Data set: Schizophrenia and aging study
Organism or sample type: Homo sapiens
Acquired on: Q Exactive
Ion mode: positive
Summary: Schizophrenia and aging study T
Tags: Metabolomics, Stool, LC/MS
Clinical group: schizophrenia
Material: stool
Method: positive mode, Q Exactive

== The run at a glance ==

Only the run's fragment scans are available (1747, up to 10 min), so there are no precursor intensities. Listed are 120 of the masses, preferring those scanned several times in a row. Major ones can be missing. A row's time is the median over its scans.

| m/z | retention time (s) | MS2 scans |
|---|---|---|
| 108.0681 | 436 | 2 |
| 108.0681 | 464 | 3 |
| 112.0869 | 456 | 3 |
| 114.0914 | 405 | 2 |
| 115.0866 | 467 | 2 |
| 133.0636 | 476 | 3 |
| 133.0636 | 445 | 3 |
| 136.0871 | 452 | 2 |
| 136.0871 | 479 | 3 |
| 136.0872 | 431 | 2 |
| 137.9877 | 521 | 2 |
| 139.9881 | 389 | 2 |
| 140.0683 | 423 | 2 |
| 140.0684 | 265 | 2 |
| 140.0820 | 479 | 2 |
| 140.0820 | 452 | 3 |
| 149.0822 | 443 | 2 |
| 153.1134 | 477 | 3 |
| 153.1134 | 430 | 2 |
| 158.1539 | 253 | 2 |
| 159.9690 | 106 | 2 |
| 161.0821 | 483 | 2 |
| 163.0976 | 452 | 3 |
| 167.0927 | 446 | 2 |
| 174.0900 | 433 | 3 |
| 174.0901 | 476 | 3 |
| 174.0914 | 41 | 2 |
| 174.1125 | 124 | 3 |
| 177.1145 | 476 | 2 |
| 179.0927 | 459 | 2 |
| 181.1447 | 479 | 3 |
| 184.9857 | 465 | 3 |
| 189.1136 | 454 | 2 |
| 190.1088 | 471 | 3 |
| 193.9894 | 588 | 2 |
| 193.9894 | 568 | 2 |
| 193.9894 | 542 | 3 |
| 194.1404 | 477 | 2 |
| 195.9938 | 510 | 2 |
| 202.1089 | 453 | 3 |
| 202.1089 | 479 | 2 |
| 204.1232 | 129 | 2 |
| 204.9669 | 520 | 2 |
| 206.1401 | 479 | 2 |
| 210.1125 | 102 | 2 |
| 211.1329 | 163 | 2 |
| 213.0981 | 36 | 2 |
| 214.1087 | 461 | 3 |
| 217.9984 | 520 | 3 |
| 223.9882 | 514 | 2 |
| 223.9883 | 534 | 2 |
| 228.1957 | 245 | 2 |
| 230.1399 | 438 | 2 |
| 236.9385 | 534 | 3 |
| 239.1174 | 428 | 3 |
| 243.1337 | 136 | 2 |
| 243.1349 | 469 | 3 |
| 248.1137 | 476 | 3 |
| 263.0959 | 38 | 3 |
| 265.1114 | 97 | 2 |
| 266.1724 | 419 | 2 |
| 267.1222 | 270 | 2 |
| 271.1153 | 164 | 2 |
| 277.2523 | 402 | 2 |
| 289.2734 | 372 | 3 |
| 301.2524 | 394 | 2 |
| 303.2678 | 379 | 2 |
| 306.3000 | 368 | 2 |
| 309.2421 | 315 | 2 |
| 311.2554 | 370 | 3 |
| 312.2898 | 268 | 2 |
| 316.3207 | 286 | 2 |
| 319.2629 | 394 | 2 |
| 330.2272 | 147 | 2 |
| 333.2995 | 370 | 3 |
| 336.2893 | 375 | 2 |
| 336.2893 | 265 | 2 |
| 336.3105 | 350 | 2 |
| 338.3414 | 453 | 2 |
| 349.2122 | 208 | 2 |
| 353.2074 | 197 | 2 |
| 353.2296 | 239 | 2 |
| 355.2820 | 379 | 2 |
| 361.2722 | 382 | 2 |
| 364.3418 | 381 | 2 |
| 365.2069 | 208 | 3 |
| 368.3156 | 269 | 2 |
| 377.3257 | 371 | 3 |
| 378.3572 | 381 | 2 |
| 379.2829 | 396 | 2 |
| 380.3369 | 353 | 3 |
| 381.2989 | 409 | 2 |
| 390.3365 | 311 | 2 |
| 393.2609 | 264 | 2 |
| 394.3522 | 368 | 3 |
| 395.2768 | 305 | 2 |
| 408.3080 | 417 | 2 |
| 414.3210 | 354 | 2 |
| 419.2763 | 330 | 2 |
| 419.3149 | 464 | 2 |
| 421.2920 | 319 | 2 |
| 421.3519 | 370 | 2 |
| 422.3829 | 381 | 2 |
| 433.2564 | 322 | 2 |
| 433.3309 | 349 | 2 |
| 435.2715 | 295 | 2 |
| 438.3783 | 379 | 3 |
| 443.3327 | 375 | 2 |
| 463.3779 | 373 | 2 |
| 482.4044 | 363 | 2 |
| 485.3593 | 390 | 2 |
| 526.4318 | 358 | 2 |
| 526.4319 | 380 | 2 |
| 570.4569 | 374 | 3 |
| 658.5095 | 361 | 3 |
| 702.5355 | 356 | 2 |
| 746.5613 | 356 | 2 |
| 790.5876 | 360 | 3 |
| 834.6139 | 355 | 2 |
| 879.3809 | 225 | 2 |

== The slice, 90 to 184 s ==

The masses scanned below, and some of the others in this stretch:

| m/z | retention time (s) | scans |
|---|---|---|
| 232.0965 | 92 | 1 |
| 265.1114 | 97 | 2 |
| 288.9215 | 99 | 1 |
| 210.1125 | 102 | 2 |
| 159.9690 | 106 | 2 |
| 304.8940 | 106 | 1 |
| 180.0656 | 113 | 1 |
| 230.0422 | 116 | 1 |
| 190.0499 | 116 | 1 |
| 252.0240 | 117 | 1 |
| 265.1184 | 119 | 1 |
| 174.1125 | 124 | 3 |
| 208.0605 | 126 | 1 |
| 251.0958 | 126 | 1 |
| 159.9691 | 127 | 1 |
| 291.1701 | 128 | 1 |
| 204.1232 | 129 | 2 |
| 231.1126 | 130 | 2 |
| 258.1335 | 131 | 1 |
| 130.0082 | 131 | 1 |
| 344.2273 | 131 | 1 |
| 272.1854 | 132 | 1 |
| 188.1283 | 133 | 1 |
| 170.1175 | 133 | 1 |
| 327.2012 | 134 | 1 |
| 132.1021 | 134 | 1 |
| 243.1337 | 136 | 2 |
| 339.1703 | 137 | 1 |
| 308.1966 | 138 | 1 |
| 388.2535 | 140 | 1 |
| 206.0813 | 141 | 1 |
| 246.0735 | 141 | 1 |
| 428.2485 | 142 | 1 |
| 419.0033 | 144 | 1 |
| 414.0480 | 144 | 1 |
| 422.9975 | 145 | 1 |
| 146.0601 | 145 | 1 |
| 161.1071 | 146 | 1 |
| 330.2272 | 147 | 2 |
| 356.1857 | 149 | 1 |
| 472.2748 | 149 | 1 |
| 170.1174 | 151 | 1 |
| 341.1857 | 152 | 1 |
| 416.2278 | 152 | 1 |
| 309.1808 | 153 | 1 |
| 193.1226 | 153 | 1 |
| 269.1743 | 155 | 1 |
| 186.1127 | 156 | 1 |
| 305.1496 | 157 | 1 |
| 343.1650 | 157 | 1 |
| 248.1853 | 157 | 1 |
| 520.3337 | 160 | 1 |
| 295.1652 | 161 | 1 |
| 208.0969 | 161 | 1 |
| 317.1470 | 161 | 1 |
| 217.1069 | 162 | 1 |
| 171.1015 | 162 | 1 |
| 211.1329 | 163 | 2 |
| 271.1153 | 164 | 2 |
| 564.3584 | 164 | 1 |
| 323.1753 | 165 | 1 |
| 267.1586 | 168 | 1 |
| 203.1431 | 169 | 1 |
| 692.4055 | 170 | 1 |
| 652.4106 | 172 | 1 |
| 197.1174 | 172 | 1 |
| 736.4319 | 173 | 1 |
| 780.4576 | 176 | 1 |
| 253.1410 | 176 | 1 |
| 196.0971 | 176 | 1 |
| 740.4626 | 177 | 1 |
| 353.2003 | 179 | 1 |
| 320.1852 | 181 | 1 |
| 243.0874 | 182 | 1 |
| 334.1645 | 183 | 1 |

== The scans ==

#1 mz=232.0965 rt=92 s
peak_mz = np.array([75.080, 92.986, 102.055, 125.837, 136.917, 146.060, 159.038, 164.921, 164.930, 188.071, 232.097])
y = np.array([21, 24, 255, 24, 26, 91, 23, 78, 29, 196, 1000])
The ion is C13H14NO3+. Confidence 0.93.
Peak assignments:
102.055 C4H8NO2+
146.060 C9H8NO+ (loss of C4H6O2)
188.071 C11H10NO2+ (loss of C2H4O)
232.097 precursor

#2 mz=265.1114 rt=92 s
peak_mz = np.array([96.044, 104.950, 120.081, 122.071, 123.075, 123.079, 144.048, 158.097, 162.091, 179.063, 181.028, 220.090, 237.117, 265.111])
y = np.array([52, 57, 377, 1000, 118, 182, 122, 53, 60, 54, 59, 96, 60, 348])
The ion is C12H17N4OS+. This scan alone may not settle the call. Confidence 0.96.
Peak assignments:
96.044 C5H6NO+
120.081 C8H10N+
122.071 C6H8N3+
123.079 C6H9N3+•
144.048 C6H10NOS+
158.097 C11H12N+
162.091 C10H12NO+
220.090 C11H14N3S+ (loss of CH3NO)
237.117 C11H17N4S+ (loss of CO)
265.111 precursor

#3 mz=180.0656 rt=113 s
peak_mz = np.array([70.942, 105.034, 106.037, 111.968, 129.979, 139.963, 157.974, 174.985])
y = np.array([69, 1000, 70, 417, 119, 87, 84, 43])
The ion is C9H10NO3+. Confidence 1.00.
Peak assignments:
105.034 C7H5O+ (loss of C2H5NO2)

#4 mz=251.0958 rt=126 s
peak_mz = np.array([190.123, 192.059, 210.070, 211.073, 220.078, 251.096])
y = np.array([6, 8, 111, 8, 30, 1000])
Tentative composition C11H15N4OS+. Confidence 0.77.
Peak assignments:
192.059 C9H10N3S+ (loss of C2H5NO)
210.070 C9H12N3OS+ (loss of C2H3N)
220.078 C10H12N4S+•
251.096 precursor

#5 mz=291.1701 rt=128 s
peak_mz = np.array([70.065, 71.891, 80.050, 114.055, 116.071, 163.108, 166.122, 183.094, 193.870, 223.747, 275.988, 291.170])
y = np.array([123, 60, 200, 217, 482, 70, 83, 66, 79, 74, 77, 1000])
Likely formula C16H22N2O3 ([M+H]+, ion C16H23N2O3+). Confidence 0.86.
Peak assignments:
70.065 C4H8N+
80.050 C5H6N+
114.055 C5H8NO2+
116.071 C5H10NO2+
163.108 C6H15N2O3+
166.122 C10H16NO+
291.170 precursor

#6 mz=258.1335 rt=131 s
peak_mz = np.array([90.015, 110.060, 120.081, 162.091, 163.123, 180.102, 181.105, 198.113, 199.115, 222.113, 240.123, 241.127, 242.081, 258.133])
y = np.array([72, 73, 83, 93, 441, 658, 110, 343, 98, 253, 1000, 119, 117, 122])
Likely formula C12H19NO5 ([M+H]+, ion C12H20NO5+). Confidence 0.83.
Peak assignments:
110.060 C6H8NO+
120.081 C8H10N+
162.091 C10H12NO+
180.102 C10H14NO2+ (loss of C2H6O3)
198.113 C10H16NO3+ (loss of C2H4O2)
222.113 C12H16NO3+ (loss of 2 H2O)
240.123 C12H18NO4+ (loss of H2O)
258.133 precursor

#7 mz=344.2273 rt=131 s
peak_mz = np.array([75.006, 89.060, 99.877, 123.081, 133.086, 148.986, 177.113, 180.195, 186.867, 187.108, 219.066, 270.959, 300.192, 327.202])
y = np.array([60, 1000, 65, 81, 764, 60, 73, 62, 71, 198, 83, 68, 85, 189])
[M+NH4]+ of C14H30O8, probably heptaethylene glycol, OCCOCCOCCOCCOCCOCCOCCO. Confidence 0.88. Likely class: Organooxygen compounds. This scan alone may not settle the call.
Peak assignments:
89.060 C4H9O2+ (*CCOCCO)
123.081 C8H11O+
133.086 C6H13O3+ (*CCOCCOCCO)
177.113 C8H17O4+ (*CCOCCOCCOCCO)
327.202 C14H31O8+ (loss of NH3)
Ranked candidates for C14H30O8 [M+NH4]+:
0.88 heptaethylene glycol, OCCOCCOCCOCCOCCOCCOCCO
0.12 something else

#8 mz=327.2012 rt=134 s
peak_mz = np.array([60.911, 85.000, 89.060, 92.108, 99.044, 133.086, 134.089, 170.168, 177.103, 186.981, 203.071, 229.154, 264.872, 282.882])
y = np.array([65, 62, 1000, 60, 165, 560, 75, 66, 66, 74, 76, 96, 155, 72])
Appears at about the same time as scan 7, and together they fit one molecule, C14H30O8, as [M+NH4]+ there and [M+H]+ here. Best structure, with high confidence: heptaethylene glycol, OCCOCCOCCOCCOCCOCCOCCO (C14H30O8, [M+H]+). Confidence 0.92. Likely class: Organooxygen compounds. This scan alone may not settle the call.
Peak assignments:
89.060 C4H9O2+ (*CCOCCO)
99.044 C5H7O2+
133.086 C6H13O3+ (*CCOCCOCCO)
Ranked candidates for C14H30O8 [M+H]+:
0.92 heptaethylene glycol, OCCOCCOCCOCCOCCOCCOCCO
0.08 something else

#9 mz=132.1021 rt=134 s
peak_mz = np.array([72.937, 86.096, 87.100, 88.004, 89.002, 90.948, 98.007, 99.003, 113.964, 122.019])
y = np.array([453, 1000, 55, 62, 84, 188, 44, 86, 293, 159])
Likely formula C6H13NO2 ([M+H]+, ion C6H14NO2+). Much of the strong signal is not assigned to this ion.

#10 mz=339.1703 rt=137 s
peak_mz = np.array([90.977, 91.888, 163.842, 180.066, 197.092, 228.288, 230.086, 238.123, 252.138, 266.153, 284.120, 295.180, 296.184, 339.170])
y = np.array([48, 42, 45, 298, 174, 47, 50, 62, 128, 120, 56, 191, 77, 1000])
Tentative composition C20H23N2O3+. Confidence 0.79.
Peak assignments:
180.066 C9H10NO3+
197.092 C9H13N2O3+
238.123 C16H16NO+
252.138 C17H18NO+ (loss of C3H5NO2)
266.153 C18H20NO+ (loss of C2H3NO2)
295.180 C19H23N2O+ (loss of CO2)
339.170 precursor

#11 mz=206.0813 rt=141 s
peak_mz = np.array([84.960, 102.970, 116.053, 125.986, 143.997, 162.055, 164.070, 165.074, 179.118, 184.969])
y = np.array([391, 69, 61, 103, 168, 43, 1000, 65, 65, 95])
The ion is C11H12NO3+. Another ion of the same compound would help confirm this. Confidence 0.94.
Peak assignments:
162.055 C9H8NO2+ (loss of C2H4O)
164.070 C9H10NO2+ (loss of C2H2O)

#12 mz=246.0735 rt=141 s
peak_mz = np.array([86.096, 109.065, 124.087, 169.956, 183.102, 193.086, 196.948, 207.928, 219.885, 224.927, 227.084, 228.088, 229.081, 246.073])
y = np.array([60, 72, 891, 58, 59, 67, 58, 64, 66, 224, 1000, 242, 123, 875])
The ion is C11H13NNaO4+. Another ion of the same compound would help confirm this.

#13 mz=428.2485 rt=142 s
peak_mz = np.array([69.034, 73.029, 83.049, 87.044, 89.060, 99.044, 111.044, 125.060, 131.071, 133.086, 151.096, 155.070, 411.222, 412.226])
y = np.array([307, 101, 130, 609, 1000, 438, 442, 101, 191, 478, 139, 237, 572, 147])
Likely formula C18H34O10 ([M+NH4]+, ion C18H38NO10+). Confidence 0.97.
Peak assignments:
69.034 C4H5O+
73.029 C3H5O2+
83.049 C5H7O+
87.044 C4H7O2+
89.060 C4H9O2+
99.044 C5H7O2+
111.044 C6H7O2+
125.060 C7H9O2+
131.071 C6H11O3+
133.086 C6H13O3+
151.096 C6H15O4+
155.070 C8H11O3+
411.222 C18H35O10+ (loss of NH3)

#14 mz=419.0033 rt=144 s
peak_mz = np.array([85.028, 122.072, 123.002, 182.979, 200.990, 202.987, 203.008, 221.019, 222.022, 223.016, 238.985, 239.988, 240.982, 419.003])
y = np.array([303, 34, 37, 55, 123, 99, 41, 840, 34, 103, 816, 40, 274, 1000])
C12H19Cl3O8, [M+Na]+: Sucralose or an isomer (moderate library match). OCC1OC(OC2(CCl)OC(CCl)C(O)C2O)C(O)C(O)C1Cl.
Peak assignments:
85.028 C4H5O2+
203.008 C6H9ClNaO4+
221.019 C6H11ClNaO5+
238.985 C6H10Cl2NaO4+
419.003 precursor

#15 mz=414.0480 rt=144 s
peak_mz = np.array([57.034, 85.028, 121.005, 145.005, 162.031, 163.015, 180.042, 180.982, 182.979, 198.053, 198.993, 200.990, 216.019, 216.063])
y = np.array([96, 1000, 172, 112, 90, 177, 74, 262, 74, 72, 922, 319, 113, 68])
Comes out with scan 14, and the two masses fit one molecule, C12H19Cl3O8, as [M+Na]+ there and [M+NH4]+ here. Likely Sucralose, OCC1OC(OC2(CCl)OC(CCl)C(O)C2O)C(O)C(O)C1Cl or a close isomer (C12H19Cl3O8, [M+NH4]+). Confidence 0.88.
Peak assignments:
57.034 C3H5O+
85.028 C4H5O2+
121.005 C4H6ClO2+
145.005 C6H6ClO2+
162.031 C6H9ClNO2+
163.015 C6H8ClO3+
180.042 C6H11ClNO3+
180.982 C6H7Cl2O2+
198.053 C6H13ClNO4+
198.993 C6H9Cl2O3+
216.019 C6H12Cl2NO3+
216.063 C6H15ClNO5+
Ranked candidates for C12H19Cl3O8 [M+NH4]+:
0.46 Sucralose, OCC1OC(OC2(CCl)OC(CCl)C(O)C2O)C(O)C(O)C1Cl
0.08 OCC1OC(CCl)(OC2OC(CCl)C(Cl)C(O)C2O)C(O)C1O
0.06 OC1C(CCl)OC(OC2(CCl)OC(CCl)C(O)C2O)C(O)C1O
0.05 OCC1(OC2OC(CCl)C(Cl)C(O)C2O)OC(CCl)C(O)C1O
0.35 something else

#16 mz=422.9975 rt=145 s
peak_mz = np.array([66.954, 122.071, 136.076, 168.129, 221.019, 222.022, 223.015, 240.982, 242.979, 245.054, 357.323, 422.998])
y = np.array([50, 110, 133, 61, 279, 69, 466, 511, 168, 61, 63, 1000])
By mass alone: 136.076 C8H10NO+, 122.071 C6H8N3+. Possible markers: 136.076 (tyrosine immonium).

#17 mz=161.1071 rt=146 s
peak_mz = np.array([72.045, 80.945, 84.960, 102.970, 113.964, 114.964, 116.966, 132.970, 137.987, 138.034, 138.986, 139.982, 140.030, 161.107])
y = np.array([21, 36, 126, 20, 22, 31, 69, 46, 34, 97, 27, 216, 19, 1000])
No confident match or formula.

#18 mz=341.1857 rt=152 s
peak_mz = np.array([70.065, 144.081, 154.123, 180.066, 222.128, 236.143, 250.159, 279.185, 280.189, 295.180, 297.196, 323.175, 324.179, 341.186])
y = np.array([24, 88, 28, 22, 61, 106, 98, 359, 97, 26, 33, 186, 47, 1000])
Likely formula C20H24N2O3 ([M+H]+, ion C20H25N2O3+). Confidence 0.96.
Peak assignments:
70.065 C4H8N+
144.081 C10H10N+
154.123 C9H16NO+
180.066 C9H10NO3+
222.128 C16H16N+
236.143 C17H18N+
250.159 C18H20N+ (loss of C2H5NO3)
279.185 C19H23N2+ (loss of CH2O3)
295.180 C19H23N2O+ (loss of CH2O2)
297.196 C19H25N2O+ (loss of CO2)
323.175 C20H23N2O2+ (loss of H2O)
341.186 precursor
Ranked candidates for C20H24N2O3 [M+H]+:
0.39 CCC12CCCN3CCc4c(n(c5ccccc45)C(O)(C(=O)O)C1)C32
0.61 something else

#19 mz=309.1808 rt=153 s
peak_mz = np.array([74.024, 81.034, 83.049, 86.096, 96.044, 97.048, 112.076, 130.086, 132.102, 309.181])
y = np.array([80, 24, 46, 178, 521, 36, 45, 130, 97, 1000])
Tentative composition C16H25N2O4+. Confidence 0.71.
Peak assignments:
74.024 C2H4NO2+
81.034 C5H5O+
83.049 C5H7O+
86.096 C5H12N+
96.044 C5H6NO+
112.076 C6H10NO+
130.086 C6H12NO2+
132.102 C6H14NO2+
309.181 precursor

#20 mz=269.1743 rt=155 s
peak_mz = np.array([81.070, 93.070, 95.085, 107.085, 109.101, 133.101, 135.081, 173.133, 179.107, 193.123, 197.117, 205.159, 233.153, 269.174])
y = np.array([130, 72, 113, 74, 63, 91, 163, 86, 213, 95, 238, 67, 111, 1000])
The ion is C15H25O4+. Confidence 1.00.
Peak assignments:
81.070 C6H9+
93.070 C7H9+
95.085 C7H11+
107.085 C8H11+
109.101 C8H13+
133.101 C10H13+
135.081 C9H11O+
173.133 C13H17+
179.107 C11H15O2+ (loss of C4H10O2)
193.123 C12H17O2+ (loss of C3H8O2)
197.117 C11H17O3+ (loss of C4H8O)
205.159 C14H21O+ (loss of CH2O2 + H2O)
233.153 C15H21O2+ (loss of 2 H2O)
269.174 precursor

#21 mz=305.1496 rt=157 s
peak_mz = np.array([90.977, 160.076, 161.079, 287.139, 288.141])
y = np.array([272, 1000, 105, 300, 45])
Likely formula C16H20N2O4 ([M+H]+, ion C16H21N2O4+). Confidence 0.96.
Peak assignments:
160.076 C10H10NO+
287.139 C16H19N2O3+ (loss of H2O)
Ranked candidates for C16H20N2O4 [M+H]+:
0.20 O=C(O)CCCCC(=O)NCCc1c[nH]c2ccc(O)cc12 (in silico)
0.80 something else

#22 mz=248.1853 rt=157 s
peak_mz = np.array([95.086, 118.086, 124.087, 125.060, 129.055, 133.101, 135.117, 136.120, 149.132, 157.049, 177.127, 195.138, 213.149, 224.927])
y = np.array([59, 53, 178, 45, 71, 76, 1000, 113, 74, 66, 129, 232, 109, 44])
Likely formula C12H22O4 ([M+NH4]+, ion C12H26NO4+). Confidence 0.96.
Peak assignments:
95.086 C7H11+
125.060 C7H9O2+
129.055 C6H9O3+
133.101 C10H13+
135.117 C10H15+
149.132 C11H17+
177.127 C12H17O+
195.138 C12H19O2+ (loss of 2 H2O + NH3)
213.149 C12H21O3+ (loss of H2O + NH3)

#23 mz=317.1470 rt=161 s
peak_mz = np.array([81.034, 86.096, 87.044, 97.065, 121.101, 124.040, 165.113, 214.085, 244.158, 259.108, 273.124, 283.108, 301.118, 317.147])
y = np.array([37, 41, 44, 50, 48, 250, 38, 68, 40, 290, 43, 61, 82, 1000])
The ion is C15H22N2NaO4+. Another ion of the same compound would help confirm this.

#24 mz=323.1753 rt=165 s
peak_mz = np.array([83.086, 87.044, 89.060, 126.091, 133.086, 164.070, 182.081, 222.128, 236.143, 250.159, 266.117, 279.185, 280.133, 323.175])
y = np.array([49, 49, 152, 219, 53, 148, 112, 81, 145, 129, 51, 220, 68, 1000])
Likely Apovincaminic acid, CCC12C=C(C(=O)O)n3c4c(c5ccccc53)CCN(CCC1)C42 or a close isomer (C20H22N2O2, [M+H]+). Confidence 0.81.
Peak assignments:
83.086 C6H11+
87.044 C4H7O2+
126.091 C7H12NO+
164.070 C9H10NO2+
222.128 C16H16N+
236.143 C17H18N+ (loss of C3H5NO2)
250.159 C18H20N+ (loss of C2H3NO2)
266.117 C17H16NO2+ (loss of C3H7N)
279.185 C19H23N2+ (loss of CO2)
280.133 C18H18NO2+ (loss of C2H5N)
323.175 precursor
Ranked candidates for C20H22N2O2 [M+H]+:
0.36 Apovincaminic acid, CCC12C=C(C(=O)O)n3c4c(c5ccccc53)CCN(CCC1)C42
0.03 CCC12CC3C(=O)OC1CCN1CCc4c(n3c3ccccc43)C12
0.61 something else

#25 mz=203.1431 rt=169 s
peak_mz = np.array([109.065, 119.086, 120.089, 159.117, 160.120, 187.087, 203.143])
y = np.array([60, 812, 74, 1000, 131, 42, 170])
The ion is C14H19O+. Confidence 0.99.
Peak assignments:
109.065 C7H9O+ (loss of C7H10)
119.086 C9H11+ (loss of C5H8O)
159.117 C12H15+ (loss of C2H4O)
203.143 precursor

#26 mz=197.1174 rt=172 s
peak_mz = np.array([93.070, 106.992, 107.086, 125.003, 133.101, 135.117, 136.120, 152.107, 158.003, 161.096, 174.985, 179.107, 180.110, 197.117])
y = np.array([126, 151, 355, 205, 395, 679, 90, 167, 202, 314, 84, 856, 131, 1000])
Formula C11H16O3, ion [M+H]+. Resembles Loliolide (CC1(C)CC(O)CC2(C)OC(=O)C=C12) but not peak for peak; possibly an isomer.
Peak assignments:
93.070 C7H9+
107.086 C8H11+ (loss of C3H6O3)
133.101 C10H13+ (loss of CH2O2 + H2O)
135.117 C10H15+ (loss of CH2O3)
161.096 C11H13O+ (loss of 2 H2O)
179.107 C11H15O2+ (loss of H2O)
197.117 precursor

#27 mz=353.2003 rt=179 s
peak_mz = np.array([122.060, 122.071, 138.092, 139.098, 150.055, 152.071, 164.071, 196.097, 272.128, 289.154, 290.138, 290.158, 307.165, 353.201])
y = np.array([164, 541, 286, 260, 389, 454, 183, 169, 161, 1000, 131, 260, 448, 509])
By mass alone: 152.071 C8H10NO2+, 139.098 C6H11N4+, 138.092 C8H12NO+, 122.071 C6H8N3+, 122.060 C7H8NO+.

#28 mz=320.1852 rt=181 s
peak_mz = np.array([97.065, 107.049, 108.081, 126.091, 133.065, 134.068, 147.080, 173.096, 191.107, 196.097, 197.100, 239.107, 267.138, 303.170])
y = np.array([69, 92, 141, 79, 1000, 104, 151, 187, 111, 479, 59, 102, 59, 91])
The ion is C18H26NO4+. Confidence 0.99.
Peak assignments:
97.065 C6H9O+
107.049 C7H7O+
133.065 C9H9O+
147.080 C10H11O+
173.096 C12H13O+
191.107 C12H15O2+
196.097 C10H14NO3+
239.107 C16H15O2+
267.138 C18H19O2+ (loss of 2 H2O + NH3)

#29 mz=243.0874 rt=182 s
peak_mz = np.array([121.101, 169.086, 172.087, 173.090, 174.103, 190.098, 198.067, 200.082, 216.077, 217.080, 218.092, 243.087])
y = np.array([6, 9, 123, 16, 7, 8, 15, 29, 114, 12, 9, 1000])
[M+H]+ of lumichrome (C12H10N4O2); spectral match. Cc1cc2nc3nc(O)nc(O)c3nc2cc1C.
Peak assignments:
172.087 C10H10N3+ (loss of C2HNO2)
198.067 C11H8N3O+ (loss of CH3NO)
200.082 C11H10N3O+ (loss of HNCO)
216.077 C11H10N3O2+ (loss of HCN)
243.087 precursor

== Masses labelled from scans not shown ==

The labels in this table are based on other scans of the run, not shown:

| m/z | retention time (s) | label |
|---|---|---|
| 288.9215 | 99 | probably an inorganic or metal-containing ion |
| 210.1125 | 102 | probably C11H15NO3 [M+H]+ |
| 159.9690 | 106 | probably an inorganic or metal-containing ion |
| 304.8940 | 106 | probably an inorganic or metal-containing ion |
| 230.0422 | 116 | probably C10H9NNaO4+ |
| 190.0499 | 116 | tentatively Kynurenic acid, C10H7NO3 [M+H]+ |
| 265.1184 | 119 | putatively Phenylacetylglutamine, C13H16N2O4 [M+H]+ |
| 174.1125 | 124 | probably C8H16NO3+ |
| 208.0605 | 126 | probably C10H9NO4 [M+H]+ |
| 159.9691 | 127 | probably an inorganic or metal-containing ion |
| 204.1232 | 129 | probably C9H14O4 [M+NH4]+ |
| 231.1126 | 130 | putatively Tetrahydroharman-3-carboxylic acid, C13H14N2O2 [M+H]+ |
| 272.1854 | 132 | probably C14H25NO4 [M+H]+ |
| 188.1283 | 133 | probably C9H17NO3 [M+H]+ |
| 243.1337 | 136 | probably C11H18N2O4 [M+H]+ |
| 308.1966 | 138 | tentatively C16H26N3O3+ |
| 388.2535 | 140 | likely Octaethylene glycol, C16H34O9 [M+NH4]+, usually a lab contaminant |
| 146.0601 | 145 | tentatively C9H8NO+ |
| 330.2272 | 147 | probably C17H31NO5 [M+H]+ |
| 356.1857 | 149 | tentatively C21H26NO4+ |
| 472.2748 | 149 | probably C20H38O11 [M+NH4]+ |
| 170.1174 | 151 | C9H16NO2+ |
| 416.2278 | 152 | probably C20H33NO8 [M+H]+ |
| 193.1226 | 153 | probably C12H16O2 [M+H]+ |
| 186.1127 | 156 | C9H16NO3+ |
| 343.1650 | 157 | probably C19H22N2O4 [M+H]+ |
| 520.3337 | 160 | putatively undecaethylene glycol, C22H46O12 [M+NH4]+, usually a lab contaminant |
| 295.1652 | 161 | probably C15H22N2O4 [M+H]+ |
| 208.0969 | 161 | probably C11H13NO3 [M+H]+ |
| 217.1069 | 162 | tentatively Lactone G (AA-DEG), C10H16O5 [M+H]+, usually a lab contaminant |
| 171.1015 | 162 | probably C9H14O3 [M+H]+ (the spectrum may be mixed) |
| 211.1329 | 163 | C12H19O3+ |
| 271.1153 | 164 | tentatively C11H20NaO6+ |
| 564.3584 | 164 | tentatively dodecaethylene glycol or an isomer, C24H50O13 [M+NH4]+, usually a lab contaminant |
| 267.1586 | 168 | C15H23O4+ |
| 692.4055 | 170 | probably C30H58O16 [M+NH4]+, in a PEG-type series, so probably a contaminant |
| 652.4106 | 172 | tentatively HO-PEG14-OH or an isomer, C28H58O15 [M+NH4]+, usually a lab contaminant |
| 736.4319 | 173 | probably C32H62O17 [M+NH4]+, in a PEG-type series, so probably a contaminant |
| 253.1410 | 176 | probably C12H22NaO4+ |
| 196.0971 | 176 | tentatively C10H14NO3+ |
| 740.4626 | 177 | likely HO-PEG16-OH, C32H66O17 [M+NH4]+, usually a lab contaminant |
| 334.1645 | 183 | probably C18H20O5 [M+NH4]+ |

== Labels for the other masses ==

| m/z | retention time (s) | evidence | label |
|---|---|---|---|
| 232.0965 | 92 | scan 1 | C13H14NO3+ |
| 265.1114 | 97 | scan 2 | probably C12H17N4OS+ |
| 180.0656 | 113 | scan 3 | C9H10NO3+ |
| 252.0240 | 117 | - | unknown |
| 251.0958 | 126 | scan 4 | tentatively C11H15N4OS+ |
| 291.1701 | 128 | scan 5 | probably C16H22N2O3 [M+H]+ |
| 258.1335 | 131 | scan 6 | probably C12H19NO5 [M+H]+ |
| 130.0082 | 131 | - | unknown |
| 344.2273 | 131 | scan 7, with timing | probably [M+NH4]+ of the molecule that gives 327.2012 (likely heptaethylene glycol), usually a lab contaminant |
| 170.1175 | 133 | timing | probably [M+H-H2O]+ of the molecule that gives 188.1283 (C9H17NO3) |
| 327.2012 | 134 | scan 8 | likely heptaethylene glycol, C14H30O8 [M+H]+, usually a lab contaminant |
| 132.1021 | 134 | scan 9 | probably C6H13NO2 [M+H]+ (the spectrum may be mixed) |
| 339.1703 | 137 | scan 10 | tentatively C20H23N2O3+ |
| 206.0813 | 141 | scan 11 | probably C11H12NO3+ |
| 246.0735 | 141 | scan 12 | probably C11H13NNaO4+ |
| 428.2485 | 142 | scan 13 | probably C18H34O10 [M+NH4]+ |
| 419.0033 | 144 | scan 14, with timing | probably [M+Na]+ of the molecule that gives 414.0480 (likely Sucralose or an isomer) |
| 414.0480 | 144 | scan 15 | likely Sucralose or an isomer, C12H19Cl3O8 [M+NH4]+ |
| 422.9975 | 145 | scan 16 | unknown |
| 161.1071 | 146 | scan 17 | unknown |
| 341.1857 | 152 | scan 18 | probably C20H24N2O3 [M+H]+ |
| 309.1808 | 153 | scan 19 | tentatively C16H25N2O4+ |
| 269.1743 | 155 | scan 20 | C15H25O4+ |
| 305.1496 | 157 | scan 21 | probably C16H20N2O4 [M+H]+ |
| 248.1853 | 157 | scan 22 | probably C12H22O4 [M+NH4]+ |
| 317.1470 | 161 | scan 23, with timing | probably [M+Na]+ of the molecule that gives 295.1652 (C15H22N2O4) |
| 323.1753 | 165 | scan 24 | likely Apovincaminic acid or an isomer, C20H22N2O2 [M+H]+ |
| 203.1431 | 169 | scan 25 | C14H19O+ |
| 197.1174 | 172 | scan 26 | tentatively Loliolide or an isomer, C11H16O3 [M+H]+ |
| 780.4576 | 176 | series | probably an ethoxylated polymer, in a series 44.026 Da apart in neutral mass |
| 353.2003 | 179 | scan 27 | unknown |
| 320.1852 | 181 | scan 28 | C18H26NO4+ |
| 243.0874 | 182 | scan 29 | putatively lumichrome, C12H10N4O2 [M+H]+ |

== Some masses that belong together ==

- At 133 s, 2 masses probably come from one molecule, C9H17NO3: 188.1283 [M+H]+ and 170.1175 [M+H-H2O]+.
- At 134 s, 2 masses probably come from one molecule, likely heptaethylene glycol (C14H30O8), usually a lab contaminant: 327.2012 [M+H]+ and 344.2273 [M+NH4]+.
- At 144 s, 2 masses probably come from one molecule, likely Sucralose or an isomer (C12H19Cl3O8): 414.0480 [M+NH4]+ and 419.0033 [M+Na]+.
- At 161 s, 2 masses probably come from one molecule, C15H22N2O4: 295.1652 [M+H]+ and 317.1470 [M+Na]+.